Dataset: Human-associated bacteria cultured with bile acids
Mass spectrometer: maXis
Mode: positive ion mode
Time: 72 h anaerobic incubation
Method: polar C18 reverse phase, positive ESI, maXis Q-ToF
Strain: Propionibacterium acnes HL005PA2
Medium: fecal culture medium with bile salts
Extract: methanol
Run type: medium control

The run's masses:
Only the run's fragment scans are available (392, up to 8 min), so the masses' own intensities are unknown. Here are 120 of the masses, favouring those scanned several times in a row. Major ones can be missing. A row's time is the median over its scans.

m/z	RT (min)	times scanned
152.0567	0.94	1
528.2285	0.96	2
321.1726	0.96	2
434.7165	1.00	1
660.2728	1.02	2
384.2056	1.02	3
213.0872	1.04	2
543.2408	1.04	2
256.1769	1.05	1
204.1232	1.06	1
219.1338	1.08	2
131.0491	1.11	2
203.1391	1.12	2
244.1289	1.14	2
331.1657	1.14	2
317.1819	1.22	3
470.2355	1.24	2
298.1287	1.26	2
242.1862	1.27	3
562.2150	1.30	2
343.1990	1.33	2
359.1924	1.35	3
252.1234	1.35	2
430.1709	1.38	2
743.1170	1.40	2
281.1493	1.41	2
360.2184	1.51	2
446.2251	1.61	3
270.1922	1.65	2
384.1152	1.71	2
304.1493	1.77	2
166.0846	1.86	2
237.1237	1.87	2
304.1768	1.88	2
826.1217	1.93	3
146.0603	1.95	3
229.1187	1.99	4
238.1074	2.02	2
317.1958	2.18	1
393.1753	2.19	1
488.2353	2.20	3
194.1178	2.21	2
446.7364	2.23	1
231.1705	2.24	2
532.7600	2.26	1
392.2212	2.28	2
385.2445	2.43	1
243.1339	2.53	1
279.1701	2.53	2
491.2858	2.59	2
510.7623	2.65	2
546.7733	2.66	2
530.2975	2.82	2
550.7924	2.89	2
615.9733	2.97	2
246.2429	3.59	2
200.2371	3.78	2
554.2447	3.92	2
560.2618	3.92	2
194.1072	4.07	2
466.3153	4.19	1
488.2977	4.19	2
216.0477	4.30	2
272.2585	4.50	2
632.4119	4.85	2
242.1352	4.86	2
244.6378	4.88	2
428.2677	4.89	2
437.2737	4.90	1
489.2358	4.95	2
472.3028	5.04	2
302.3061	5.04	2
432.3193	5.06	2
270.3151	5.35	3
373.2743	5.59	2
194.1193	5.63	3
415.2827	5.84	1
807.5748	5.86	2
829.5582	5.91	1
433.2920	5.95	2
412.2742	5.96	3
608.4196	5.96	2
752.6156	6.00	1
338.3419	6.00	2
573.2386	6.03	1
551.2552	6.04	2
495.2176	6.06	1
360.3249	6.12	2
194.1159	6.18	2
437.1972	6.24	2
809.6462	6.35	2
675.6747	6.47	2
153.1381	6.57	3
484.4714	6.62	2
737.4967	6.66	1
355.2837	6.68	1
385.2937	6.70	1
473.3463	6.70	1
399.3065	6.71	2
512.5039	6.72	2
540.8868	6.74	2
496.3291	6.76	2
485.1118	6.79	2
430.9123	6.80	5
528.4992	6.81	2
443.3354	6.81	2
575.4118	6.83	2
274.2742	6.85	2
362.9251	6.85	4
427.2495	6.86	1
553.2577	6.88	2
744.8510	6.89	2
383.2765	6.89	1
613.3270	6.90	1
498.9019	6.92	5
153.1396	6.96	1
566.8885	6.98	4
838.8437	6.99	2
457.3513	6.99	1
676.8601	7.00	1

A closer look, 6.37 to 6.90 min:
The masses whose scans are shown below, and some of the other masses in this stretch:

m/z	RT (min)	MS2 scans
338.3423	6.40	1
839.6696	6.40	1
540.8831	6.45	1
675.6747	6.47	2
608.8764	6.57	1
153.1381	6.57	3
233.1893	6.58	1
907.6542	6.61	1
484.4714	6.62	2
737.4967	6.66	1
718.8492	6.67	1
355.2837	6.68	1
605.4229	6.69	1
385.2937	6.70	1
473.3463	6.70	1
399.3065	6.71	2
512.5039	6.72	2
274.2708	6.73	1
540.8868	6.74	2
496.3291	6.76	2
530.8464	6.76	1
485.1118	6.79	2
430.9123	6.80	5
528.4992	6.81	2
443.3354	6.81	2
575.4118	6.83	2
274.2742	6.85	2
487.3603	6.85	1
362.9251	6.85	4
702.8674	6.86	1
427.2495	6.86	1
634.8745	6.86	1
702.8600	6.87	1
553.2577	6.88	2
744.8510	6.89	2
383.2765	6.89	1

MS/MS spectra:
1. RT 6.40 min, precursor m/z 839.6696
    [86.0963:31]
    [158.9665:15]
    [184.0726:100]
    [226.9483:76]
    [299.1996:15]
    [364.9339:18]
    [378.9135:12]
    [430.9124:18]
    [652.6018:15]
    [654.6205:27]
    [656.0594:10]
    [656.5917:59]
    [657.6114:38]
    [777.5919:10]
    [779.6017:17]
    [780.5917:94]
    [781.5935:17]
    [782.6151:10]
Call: Ion formula probably C48H92N2O7P+. This scan alone may not settle the call.
Assigned peaks: 782.6151 = C46H87O7P+•; 780.5917 = C45H83NO7P+ loss of C3H9N; 779.6017 = C45H84N2O6P+ loss of C3H8O; 777.5919 = C45H82N2O6P+; 654.6205 = C44H80NO2+; 652.6018 = C44H78NO2+; 184.0726 = C5H15NO4P+; 86.0963 = C5H12N+

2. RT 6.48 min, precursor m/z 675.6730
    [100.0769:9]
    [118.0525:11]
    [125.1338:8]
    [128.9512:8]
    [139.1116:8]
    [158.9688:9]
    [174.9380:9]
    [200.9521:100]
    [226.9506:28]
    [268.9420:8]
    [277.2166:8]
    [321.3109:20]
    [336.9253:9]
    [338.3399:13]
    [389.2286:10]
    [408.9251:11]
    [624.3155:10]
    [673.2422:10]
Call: Unknown.

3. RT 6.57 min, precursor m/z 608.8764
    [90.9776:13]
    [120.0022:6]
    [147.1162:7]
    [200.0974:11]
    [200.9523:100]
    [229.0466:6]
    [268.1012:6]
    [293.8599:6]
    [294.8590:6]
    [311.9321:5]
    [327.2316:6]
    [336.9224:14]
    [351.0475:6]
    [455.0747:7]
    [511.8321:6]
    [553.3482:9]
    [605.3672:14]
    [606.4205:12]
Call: Likely inorganic or metal-containing ion. This scan alone may not settle the call.

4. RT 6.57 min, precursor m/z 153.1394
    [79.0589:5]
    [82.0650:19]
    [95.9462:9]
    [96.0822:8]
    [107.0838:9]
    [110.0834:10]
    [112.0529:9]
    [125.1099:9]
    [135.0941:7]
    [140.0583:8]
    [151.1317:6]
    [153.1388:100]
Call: Ion formula probably C9H17N2+.

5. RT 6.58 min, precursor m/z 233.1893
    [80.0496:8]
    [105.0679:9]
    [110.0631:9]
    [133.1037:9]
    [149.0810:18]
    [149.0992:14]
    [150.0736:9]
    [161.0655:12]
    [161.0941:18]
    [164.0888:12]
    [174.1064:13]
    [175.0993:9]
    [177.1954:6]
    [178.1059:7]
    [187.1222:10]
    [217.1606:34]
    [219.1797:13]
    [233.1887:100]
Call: The ion is C16H25O+. This scan alone may not settle the call.

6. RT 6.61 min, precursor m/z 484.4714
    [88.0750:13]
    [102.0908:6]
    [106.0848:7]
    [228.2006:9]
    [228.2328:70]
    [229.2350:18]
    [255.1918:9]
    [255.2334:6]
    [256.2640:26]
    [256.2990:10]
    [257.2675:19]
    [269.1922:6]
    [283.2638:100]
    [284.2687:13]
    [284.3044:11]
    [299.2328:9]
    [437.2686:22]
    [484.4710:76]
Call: Ion formula probably C30H62NO3+.
Assigned peaks: 484.4710 = C30H62NO3+ (precursor); 283.2638 = C18H35O2+; 256.2990 = C17H38N+; 256.2640 = C16H34NO+; 228.2328 = C14H30NO+; 102.0908 = C5H12NO+; 88.0750 = C4H10NO+

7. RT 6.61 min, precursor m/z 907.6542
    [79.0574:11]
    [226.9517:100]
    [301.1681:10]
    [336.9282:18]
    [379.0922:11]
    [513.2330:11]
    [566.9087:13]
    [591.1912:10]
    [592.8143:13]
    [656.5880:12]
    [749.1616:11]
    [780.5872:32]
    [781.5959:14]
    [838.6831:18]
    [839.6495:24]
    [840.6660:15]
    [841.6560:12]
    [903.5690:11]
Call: Ion formula probably C49H93N2NaO9P+. Another ion of the same compound would help confirm this. Much of the strong signal is not assigned to this ion.

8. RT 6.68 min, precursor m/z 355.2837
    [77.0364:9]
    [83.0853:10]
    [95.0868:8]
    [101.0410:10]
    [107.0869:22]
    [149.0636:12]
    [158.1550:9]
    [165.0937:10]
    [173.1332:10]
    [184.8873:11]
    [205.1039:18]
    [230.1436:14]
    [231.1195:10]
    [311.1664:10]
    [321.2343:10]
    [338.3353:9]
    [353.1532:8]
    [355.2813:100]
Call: Fragments with one fitting formula: 83.0853 C6H11+.

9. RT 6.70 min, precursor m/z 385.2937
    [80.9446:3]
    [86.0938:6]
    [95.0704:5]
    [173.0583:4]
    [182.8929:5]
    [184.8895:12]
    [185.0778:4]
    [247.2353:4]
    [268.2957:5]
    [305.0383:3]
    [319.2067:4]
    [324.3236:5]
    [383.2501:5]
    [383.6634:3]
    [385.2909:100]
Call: Likely siloxane background ion. This scan alone may not settle the call.

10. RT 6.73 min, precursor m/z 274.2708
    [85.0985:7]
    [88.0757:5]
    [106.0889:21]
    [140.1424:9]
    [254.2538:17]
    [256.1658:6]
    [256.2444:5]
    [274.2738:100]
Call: No confident match or formula.

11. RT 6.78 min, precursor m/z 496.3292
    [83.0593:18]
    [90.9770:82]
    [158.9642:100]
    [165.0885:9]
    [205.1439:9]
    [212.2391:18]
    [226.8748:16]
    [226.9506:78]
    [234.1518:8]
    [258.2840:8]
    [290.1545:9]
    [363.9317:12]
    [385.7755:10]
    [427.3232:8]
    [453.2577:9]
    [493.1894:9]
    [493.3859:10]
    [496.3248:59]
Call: No confident match or formula.

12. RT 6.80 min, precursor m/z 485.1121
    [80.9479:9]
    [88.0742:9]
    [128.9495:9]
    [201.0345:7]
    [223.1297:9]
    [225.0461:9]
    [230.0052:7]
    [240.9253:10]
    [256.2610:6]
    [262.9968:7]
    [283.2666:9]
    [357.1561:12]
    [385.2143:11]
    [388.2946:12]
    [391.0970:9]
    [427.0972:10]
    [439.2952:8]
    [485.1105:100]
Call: Ion formula probably C23H21F3N2NaO3S+. Another ion of the same compound would help confirm this.

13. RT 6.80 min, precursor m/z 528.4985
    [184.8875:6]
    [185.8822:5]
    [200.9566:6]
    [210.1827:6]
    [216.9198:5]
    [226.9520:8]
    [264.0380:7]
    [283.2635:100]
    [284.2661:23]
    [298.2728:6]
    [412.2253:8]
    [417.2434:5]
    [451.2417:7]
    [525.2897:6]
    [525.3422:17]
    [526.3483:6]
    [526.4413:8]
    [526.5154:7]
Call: Ion formula probably C32H66NO4+. Likely class: Fatty Acyls.
Assigned peaks: 298.2728 = C18H36NO2+; 283.2635 = C18H35O2+

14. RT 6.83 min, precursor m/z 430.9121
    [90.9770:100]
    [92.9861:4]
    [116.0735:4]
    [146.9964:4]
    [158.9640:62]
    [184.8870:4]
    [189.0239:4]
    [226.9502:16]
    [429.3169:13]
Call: Likely salt cluster ion.

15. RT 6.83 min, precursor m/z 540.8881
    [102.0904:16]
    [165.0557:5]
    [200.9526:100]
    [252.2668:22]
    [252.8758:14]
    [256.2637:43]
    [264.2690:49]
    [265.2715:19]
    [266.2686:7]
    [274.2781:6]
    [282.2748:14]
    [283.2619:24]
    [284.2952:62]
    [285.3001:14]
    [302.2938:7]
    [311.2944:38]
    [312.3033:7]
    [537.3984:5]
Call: Likely inorganic or metal-containing ion. This scan alone may not settle the call.

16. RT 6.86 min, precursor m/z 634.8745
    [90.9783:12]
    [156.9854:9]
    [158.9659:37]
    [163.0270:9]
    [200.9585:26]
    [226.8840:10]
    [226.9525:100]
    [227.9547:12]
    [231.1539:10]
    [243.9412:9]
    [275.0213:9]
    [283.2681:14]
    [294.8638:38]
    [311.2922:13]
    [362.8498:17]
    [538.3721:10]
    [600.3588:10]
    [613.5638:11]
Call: Likely salt cluster ion. This scan alone may not settle the call.

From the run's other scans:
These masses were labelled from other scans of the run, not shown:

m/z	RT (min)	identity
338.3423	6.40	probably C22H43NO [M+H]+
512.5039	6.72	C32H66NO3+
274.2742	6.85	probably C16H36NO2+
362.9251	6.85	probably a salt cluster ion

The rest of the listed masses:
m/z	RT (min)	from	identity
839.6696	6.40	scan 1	tentatively C48H92N2O7P+
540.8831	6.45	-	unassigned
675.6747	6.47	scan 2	unassigned
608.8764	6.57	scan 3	probably an inorganic or metal-containing ion
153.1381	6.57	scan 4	tentatively C9H17N2+
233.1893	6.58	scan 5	probably C16H25O+
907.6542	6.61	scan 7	tentatively C49H93N2NaO9P+ (the spectrum may be mixed)
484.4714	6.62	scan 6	tentatively C30H62NO3+
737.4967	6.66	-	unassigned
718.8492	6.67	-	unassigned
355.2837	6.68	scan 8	unassigned
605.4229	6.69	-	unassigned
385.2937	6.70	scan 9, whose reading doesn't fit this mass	unassigned
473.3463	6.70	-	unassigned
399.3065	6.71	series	probably a PEG-type polymer or detergent, in a series with steps of C2H4O
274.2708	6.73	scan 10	unassigned
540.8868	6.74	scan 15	probably an inorganic or metal-containing ion
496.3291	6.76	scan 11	unassigned
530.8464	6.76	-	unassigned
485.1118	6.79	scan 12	tentatively C23H21F3N2NaO3S+
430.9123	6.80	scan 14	probably a salt cluster ion
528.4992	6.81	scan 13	tentatively C32H66NO4+
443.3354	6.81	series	probably a PEG-type polymer or detergent, in a series with steps of C2H4O
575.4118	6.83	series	probably a PEG-type polymer or detergent, in a series with steps of C2H4O
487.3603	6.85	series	probably a PEG-type polymer or detergent, in a series with steps of C2H4O
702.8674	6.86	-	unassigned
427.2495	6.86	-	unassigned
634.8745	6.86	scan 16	probably a salt cluster ion
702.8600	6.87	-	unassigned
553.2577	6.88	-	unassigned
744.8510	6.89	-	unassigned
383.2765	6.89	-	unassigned